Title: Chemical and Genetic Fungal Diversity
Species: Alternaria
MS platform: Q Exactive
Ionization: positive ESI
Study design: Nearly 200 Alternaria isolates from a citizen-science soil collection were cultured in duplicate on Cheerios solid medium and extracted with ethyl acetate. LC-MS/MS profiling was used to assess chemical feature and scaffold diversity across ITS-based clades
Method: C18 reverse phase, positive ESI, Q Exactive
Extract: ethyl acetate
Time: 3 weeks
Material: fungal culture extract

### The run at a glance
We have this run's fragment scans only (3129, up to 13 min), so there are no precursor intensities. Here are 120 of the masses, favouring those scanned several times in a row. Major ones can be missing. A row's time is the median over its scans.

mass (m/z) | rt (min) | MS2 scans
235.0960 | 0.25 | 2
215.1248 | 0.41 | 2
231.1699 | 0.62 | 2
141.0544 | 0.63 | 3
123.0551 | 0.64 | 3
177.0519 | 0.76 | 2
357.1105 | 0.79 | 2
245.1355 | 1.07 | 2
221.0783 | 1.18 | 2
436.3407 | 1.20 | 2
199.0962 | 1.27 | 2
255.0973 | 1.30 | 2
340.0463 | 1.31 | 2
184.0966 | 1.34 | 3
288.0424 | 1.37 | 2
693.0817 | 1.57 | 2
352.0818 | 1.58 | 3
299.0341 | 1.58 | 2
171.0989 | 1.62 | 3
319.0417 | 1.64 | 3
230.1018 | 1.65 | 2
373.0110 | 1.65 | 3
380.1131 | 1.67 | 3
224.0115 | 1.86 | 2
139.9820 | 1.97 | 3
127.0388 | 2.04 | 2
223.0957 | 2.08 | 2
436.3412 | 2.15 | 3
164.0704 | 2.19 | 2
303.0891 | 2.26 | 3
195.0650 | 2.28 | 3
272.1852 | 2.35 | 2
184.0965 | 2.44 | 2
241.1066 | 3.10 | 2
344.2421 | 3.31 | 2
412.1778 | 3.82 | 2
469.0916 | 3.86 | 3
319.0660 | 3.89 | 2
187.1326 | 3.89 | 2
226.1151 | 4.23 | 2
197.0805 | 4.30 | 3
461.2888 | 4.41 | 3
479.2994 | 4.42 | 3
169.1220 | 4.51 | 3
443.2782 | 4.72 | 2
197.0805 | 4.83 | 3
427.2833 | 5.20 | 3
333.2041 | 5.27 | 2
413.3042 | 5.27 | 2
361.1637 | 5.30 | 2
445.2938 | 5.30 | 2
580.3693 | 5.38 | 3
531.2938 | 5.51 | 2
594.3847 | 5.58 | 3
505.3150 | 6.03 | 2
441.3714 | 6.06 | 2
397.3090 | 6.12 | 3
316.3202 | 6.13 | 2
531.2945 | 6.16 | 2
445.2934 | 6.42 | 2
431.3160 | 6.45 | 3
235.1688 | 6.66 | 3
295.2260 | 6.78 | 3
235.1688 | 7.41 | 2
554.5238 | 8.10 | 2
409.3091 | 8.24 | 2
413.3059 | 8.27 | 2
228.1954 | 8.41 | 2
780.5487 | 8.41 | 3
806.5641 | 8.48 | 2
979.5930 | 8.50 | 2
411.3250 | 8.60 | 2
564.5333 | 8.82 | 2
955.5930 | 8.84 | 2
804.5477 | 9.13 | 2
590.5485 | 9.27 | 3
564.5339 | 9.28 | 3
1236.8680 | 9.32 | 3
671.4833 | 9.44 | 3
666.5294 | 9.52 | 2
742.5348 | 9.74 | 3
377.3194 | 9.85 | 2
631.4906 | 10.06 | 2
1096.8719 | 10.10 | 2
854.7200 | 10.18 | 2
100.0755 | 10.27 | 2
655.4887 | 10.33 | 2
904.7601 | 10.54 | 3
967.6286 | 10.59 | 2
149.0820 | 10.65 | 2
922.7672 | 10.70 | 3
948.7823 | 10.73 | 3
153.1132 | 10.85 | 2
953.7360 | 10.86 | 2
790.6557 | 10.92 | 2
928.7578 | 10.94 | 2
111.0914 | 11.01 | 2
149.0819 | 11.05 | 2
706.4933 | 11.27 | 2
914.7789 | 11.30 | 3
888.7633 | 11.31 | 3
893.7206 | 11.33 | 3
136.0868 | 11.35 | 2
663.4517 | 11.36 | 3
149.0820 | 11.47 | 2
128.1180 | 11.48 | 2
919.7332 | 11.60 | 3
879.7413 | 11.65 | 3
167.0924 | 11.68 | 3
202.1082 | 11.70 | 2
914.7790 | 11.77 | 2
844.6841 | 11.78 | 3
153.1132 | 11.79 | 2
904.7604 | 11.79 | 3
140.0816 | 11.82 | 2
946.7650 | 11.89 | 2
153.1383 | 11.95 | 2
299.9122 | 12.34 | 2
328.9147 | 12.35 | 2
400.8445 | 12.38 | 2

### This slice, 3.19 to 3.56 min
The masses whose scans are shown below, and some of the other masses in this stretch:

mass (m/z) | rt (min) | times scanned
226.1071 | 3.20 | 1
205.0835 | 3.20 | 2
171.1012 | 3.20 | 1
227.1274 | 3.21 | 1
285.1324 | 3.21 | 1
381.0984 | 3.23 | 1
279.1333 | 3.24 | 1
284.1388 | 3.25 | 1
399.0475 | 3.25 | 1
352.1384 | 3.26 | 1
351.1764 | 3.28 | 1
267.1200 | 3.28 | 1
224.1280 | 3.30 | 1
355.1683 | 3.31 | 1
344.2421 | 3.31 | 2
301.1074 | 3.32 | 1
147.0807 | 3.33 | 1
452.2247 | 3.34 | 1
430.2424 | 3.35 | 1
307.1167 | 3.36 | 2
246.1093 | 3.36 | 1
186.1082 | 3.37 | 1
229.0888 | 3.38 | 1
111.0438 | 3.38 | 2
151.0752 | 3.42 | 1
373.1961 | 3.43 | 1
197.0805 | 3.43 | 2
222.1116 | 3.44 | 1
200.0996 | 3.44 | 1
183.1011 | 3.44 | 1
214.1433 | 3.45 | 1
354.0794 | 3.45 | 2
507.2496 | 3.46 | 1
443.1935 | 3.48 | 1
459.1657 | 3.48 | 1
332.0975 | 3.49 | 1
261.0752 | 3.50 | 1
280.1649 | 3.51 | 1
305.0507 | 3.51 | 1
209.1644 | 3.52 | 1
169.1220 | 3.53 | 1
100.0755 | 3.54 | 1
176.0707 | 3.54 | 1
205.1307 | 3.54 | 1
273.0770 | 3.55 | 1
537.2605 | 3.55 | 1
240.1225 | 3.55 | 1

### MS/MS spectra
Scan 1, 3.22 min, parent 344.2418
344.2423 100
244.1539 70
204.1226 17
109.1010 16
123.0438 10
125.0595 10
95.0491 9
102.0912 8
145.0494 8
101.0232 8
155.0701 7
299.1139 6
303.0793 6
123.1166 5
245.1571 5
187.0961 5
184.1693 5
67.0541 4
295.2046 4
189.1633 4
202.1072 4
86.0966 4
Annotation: C18H34NO5+; most likely C18H33NO5 as [M+H]+. No structure assigned. Class: Fatty Acyls. A better scan would help confirm this.
Peaks: 67.0541 C5H7+; 86.0966 C5H12N+; 95.0491 C6H7O+; 101.0232 C4H5O3+; 102.0912 C5H12NO+; 109.1010 C8H13+; 123.0438 C7H7O2+; 123.1166 C9H15+; 125.0595 C7H9O2+; 145.0494 C6H9O4+; 155.0701 C8H11O3+; 184.1693 C11H22NO+; 187.0961 C9H15O4+; 189.1633 C14H21+; 202.1072 C9H16NO4+; 204.1226 C9H18NO4+; 244.1539 C12H22NO4+; 344.2423 C18H34NO5+ precursor
Chance of each structure for C18H33NO5 [M+H]+: CC(C)OC(=O)CCC(=O)OCCN1C(C)(C)CC(O)CC1(C)C (in silico) (0.07); COC(C)C(=O)CCC(=O)OCCN1C(C)(C)CC(O)CC1(C)C (0.05); CCCOC(=O)CCC(=O)OCCN1C(C)(C)CC(O)CC1(C)C (in silico) (0.04); something else (0.84)

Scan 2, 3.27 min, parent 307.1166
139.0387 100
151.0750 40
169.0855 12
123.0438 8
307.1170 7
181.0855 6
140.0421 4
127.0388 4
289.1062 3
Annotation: C16H19O6+; most likely C16H18O6 as [M+H]+. No structure assigned.
Peaks: 123.0438 C7H7O2+; 139.0387 C7H7O3+; 151.0750 C9H11O2+; 169.0855 C9H13O3+; 181.0855 C10H13O3+; 307.1170 C16H19O6+ precursor

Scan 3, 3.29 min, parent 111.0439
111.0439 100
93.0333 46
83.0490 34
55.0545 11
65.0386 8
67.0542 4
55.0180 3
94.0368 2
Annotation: Ion formula C6H7O2+; adduct and structure open.
Peaks: 55.0180 C3H3O+; 55.0545 C4H7+; 65.0386 C5H5+; 67.0542 C5H7+; 83.0490 C5H7O+; 93.0333 C6H5O+; 111.0439 C6H7O2+ precursor

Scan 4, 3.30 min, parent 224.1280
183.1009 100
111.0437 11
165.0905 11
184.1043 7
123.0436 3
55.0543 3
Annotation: Ion formula C12H18NO3+; adduct and structure open. A better scan would help confirm this.
Peaks: 111.0437 C6H7O2+; 165.0905 C10H13O2+; 183.1009 C10H15O3+

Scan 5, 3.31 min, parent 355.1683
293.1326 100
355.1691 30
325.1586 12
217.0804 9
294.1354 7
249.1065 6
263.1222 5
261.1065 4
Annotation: Tentative composition C12H24N6NaO5+.
Peaks: 249.1065 C8H14N6NaO2+; 263.1222 C9H16N6NaO2+; 293.1326 C10H18N6NaO3+; 325.1586 C11H22N6NaO4+; 355.1691 C12H24N6NaO5+ precursor
Chance of each structure for C12H24N6O5 [M+Na]+: COCN(COC)c1nc(NCO)nc(N(COC)COC)n1 (0.20); COCNc1nc(N(CO)COC)nc(N(COC)COC)n1 (0.15); something else (0.65)

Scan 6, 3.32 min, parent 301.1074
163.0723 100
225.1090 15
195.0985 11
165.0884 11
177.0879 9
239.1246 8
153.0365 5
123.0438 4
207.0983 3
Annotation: No formula scored well. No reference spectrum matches.

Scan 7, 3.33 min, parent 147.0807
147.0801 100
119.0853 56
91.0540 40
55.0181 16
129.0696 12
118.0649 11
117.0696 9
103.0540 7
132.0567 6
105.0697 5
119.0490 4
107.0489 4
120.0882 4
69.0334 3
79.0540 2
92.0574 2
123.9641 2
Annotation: Ion formula C10H11O+; adduct and structure open.
Peaks: 55.0181 C3H3O+; 69.0334 C4H5O+; 79.0540 C6H7+; 91.0540 C7H7+; 103.0540 C8H7+; 105.0697 C8H9+; 107.0489 C7H7O+; 117.0696 C9H9+; 119.0490 C8H7O+; 119.0853 C9H11+; 129.0696 C10H9+; 132.0567 C9H8O+•; 147.0801 C10H11O+ precursor

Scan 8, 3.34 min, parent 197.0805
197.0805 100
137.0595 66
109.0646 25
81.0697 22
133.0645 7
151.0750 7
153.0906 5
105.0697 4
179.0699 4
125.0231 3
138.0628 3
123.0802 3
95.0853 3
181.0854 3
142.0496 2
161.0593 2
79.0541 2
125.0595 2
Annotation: Level 3: related to the [M+H]+ ion of Terrein, CCCC1CC(=O)C(=O)C1=O, with +C2H2O (+42.0106 Da). (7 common, 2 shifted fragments) Likely C10H12O4, observed as [M+H]+. Reads as an acetyl group added. The link is tentative.
Peaks: 79.0541 C6H7+; 81.0697 C6H9+; 109.0646 C7H9O+; 123.0802 C8H11O+; 133.0645 C9H9O+; 137.0595 C8H9O2+; 151.0750 C9H11O2+; 161.0593 C10H9O2+; 179.0699 C10H11O3+; 197.0805 C10H13O4+ precursor

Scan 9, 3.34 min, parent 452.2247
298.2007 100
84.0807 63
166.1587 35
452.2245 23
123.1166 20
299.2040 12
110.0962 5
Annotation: Tentatively COC(=O)CCC(=O)OCCN1C(C)(C)CC(OC(=O)CCC(=O)OC)CC1(C)C (C21H35NO8, [M+Na]+).
Peaks: 84.0807 C5H10N+; 110.0962 C7H12N+; 123.1166 C9H15+; 166.1587 C11H20N+; 298.2007 C16H28NO4+; 452.2245 C21H35NNaO8+ precursor
Chance of each structure for C21H35NO8 [M+Na]+: COC(=O)CCC(=O)OCCN1C(C)(C)CC(OC(=O)CCC(=O)OC)CC1(C)C (0.52); something else (0.48)

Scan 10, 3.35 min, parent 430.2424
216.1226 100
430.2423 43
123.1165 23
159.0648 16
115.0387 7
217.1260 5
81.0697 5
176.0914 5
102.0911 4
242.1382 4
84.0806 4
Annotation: Comes out with scan 9, and together they fit one molecule, C21H35NO8, as [M+Na]+ there and [M+H]+ here. So this ion is probably C21H36NO8+.
Peaks: 81.0697 C6H9+; 102.0911 C5H12NO+; 115.0387 C5H7O3+; 123.1165 C9H15+; 159.0648 C7H11O4+; 176.0914 C7H14NO4+; 216.1226 C10H18NO4+; 242.1382 C12H20NO4+; 430.2423 C21H36NO8+ precursor

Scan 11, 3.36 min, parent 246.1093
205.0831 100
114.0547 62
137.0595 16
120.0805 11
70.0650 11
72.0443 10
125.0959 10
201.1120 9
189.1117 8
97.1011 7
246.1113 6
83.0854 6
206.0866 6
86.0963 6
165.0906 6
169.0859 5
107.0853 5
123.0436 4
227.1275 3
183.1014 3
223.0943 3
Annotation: Tentative composition C12H17NNaO3+.
Peaks: 70.0650 C4H8N+; 72.0443 C3H6NO+; 83.0854 C6H11+; 86.0963 C5H12N+; 97.1011 C7H13+; 107.0853 C8H11+; 114.0547 C5H8NO2+; 120.0805 C8H10N+; 123.0436 C7H7O2+; 125.0959 C8H13O+; 137.0595 C8H9O2+; 165.0906 C10H13O2+; 169.0859 C9H13O3+; 205.0831 C10H14NaO3+; 246.1113 C12H17NNaO3+ precursor
Chance of each structure for C12H17NO3 [M+Na]+: Bucetin, CCOc1ccc(NC(=O)CC(C)O)cc1 (0.36); N-[(4-hydroxy-3-methoxyphenyl)methyl]butanamide, CCCC(=O)NCc1ccc(O)c(OC)c1 (0.04); something else (0.60)

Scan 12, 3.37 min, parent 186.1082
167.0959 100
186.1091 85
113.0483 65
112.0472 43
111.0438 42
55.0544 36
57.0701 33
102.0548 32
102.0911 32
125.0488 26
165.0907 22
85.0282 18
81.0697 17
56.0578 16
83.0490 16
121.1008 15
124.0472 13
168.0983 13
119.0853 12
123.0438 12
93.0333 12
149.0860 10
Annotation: Small ions: 102.0911 C5H12NO+. No formula scored well. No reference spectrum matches.

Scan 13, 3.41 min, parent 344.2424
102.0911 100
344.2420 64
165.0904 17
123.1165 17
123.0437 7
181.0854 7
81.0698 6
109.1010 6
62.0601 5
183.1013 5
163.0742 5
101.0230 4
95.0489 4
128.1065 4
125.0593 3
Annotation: C18H34NO5+; most likely C18H33NO5 as [M+H]+. No structure assigned. Class: Fatty Acyls.
Peaks: 62.0601 C2H8NO+; 81.0698 C6H9+; 95.0489 C6H7O+; 101.0230 C4H5O3+; 102.0911 C5H12NO+; 109.1010 C8H13+; 123.0437 C7H7O2+; 123.1165 C9H15+; 163.0742 C10H11O2+; 165.0904 C10H13O2+; 181.0854 C10H13O3+; 183.1013 C10H15O3+; 344.2420 C18H34NO5+ precursor
Chance of each structure for C18H33NO5 [M+H]+: CCCOC(=O)CCC(=O)OC1CC(C)(C)N(CCO)C(C)(C)C1 (in silico) (0.07); CC(C)OC(=O)CCC(=O)OC1CC(C)(C)N(CCO)C(C)(C)C1 (in silico) (0.04); something else (0.89)

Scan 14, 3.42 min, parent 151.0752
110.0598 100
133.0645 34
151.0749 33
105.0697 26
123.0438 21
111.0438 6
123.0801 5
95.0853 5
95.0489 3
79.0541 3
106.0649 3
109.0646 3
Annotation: Ion formula C9H11O2+; adduct and structure open.

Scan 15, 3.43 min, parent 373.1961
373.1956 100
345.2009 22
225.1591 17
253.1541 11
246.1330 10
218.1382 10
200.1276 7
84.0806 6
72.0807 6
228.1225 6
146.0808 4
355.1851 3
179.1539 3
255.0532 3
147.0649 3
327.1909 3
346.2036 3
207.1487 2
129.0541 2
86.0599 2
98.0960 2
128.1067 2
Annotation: C17H29N2O7+; most likely C17H28N2O7 as [M+H]+. No structure assigned.
Peaks: 72.0807 C4H10N+; 84.0806 C5H10N+; 86.0599 C4H8NO+; 98.0960 C6H12N+; 128.1067 C7H14NO+; 129.0541 C6H9O3+; 146.0808 C6H12NO3+; 147.0649 C6H11O4+; 179.1539 C11H19N2+; 200.1276 C10H18NO3+; 207.1487 C12H19N2O+; 218.1382 C10H20NO4+; 225.1591 C12H21N2O2+; 228.1225 C11H18NO4+; 246.1330 C11H20NO5+; 253.1541 C13H21N2O3+; 327.1909 C16H27N2O5+; 345.2009 C16H29N2O6+; 355.1851 C17H27N2O6+; 373.1956 C17H29N2O7+ precursor

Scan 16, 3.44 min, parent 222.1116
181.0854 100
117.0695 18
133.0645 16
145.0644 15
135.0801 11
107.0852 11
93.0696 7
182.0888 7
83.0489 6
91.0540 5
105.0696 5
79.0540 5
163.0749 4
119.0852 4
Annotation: Tentative composition C12H16NO3+. A better scan would help confirm this.
Peaks: 79.0540 C6H7+; 83.0489 C5H7O+; 91.0540 C7H7+; 93.0696 C7H9+; 105.0696 C8H9+; 107.0852 C8H11+; 117.0695 C9H9+; 133.0645 C9H9O+; 135.0801 C9H11O+; 145.0644 C10H9O+; 181.0854 C10H13O3+

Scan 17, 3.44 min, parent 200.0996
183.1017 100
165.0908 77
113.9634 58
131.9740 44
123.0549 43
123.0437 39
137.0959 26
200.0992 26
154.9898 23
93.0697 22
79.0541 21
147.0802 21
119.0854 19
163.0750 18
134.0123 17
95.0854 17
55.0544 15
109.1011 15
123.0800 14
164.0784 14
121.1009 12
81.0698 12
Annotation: Losses from the precursor: 2 H2O to 164.0784. No formula scored well. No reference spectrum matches.

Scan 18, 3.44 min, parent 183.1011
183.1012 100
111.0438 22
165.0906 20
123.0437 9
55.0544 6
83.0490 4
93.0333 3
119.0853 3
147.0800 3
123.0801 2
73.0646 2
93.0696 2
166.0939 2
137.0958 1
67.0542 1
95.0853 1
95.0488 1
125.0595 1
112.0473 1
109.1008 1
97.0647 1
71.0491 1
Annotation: Ion formula C10H15O3+; adduct and structure open.
Peaks: 55.0544 C4H7+; 67.0542 C5H7+; 73.0646 C4H9O+; 83.0490 C5H7O+; 93.0333 C6H5O+; 93.0696 C7H9+; 95.0488 C6H7O+; 95.0853 C7H11+; 109.1008 C8H13+; 111.0438 C6H7O2+; 119.0853 C9H11+; 123.0437 C7H7O2+; 123.0801 C8H11O+; 125.0595 C7H9O2+; 137.0958 C9H13O+; 147.0800 C10H11O+; 165.0906 C10H13O2+; 183.1012 C10H15O3+ precursor

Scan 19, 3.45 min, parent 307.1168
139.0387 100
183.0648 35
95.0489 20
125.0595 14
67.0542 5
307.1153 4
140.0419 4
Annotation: C16H19O6+; most likely C16H18O6 as [M+H]+. No structure assigned.
Peaks: 67.0542 C5H7+; 95.0489 C6H7O+; 125.0595 C7H9O2+; 139.0387 C7H7O3+; 183.0648 C9H11O4+; 307.1153 C16H19O6+ precursor

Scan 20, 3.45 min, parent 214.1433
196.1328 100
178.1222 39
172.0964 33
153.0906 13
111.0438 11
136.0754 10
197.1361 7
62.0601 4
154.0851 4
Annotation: C11H20NO3+; most likely C11H19NO3 as [M+H]+. No structure assigned.
Peaks: 111.0438 C6H7O2+; 136.0754 C8H10NO+; 153.0906 C9H13O2+; 172.0964 C8H14NO3+; 178.1222 C11H16NO+; 196.1328 C11H18NO2+

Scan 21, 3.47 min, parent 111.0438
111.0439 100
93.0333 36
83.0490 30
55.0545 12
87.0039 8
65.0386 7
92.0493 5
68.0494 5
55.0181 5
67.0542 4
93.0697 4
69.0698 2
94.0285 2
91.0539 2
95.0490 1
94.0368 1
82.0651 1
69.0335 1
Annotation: C6H7O2+; most likely C6H6O2 as [M+H]+. No structure assigned.
Peaks: 55.0181 C3H3O+; 55.0545 C4H7+; 65.0386 C5H5+; 67.0542 C5H7+; 83.0490 C5H7O+; 93.0333 C6H5O+; 111.0439 C6H7O2+ precursor

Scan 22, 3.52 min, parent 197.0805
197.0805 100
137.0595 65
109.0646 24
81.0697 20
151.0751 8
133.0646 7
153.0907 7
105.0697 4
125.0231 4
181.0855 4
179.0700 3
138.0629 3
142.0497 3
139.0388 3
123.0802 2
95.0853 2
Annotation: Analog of Terrein (CCCC1CC(=O)C(=O)C1=O); mass difference +42.0106, +C2H2O. 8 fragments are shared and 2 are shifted. That gives C10H12O4 ([M+H]+). Reads as an acetyl group added. The formula is firmer than the structure.
Peaks: 81.0697 C6H9+; 109.0646 C7H9O+; 123.0802 C8H11O+; 133.0646 C9H9O+; 137.0595 C8H9O2+; 151.0751 C9H11O2+; 179.0700 C10H11O3+; 197.0805 C10H13O4+ precursor

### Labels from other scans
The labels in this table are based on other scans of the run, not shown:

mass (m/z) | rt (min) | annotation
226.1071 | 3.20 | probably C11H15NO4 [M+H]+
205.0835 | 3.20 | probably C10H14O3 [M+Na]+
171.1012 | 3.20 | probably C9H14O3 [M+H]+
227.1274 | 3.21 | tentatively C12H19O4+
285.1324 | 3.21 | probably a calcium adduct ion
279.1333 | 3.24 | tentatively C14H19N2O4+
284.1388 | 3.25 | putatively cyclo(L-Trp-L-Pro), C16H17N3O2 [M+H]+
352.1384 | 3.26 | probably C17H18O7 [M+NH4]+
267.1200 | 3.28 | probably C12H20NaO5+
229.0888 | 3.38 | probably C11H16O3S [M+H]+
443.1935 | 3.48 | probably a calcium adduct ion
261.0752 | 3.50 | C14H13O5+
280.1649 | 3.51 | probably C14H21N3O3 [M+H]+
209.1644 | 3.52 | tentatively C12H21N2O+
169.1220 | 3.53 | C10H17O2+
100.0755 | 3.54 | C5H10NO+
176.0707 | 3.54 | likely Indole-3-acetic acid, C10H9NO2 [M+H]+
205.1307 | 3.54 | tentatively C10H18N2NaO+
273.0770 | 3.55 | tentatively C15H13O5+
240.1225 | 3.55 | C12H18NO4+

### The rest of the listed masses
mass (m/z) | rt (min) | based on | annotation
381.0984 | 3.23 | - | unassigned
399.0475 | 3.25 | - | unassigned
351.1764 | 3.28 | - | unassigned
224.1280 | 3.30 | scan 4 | probably C12H18NO3+
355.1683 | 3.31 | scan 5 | tentatively C12H24N6NaO5+
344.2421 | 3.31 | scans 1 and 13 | probably C18H33NO5 [M+H]+
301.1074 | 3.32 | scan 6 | unassigned
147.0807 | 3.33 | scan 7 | C10H11O+
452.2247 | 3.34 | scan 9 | tentatively COC(=O)CCC(=O)OCCN1C(C)(C)CC(OC(=O)CCC(=O)OC)CC1(C)C, C21H35NO8 [M+Na]+, usually a lab contaminant
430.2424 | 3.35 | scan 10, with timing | probably [M+H]+ of the molecule that gives 452.2247 (C21H35NO8), usually a lab contaminant
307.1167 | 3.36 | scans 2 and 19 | probably C16H18O6 [M+H]+
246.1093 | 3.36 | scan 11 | tentatively C12H17NNaO3+
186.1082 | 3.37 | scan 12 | unassigned
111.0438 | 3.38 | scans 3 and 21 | probably C6H6O2 [M+H]+
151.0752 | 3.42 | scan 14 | probably C9H11O2+
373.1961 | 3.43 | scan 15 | probably C17H28N2O7 [M+H]+
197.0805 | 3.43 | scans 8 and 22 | probably C10H12O4 [M+H]+
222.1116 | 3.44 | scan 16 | tentatively C12H16NO3+
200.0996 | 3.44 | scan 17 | unassigned
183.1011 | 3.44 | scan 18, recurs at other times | C10H15O3+ (perhaps background, or a peak's tail)
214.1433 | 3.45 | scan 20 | probably C11H19NO3 [M+H]+
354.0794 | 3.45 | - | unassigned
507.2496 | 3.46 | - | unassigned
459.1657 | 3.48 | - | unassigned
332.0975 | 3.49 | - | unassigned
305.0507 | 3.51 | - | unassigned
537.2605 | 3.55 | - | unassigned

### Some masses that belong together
- At 3.34 min, 2 masses probably come from one molecule, tentatively COC(=O)CCC(=O)OCCN1C(C)(C)CC(OC(=O)CCC(=O)OC)CC1(C)C (C21H35NO8), usually a lab contaminant: 452.2247 [M+Na]+ and 430.2424 [M+H]+.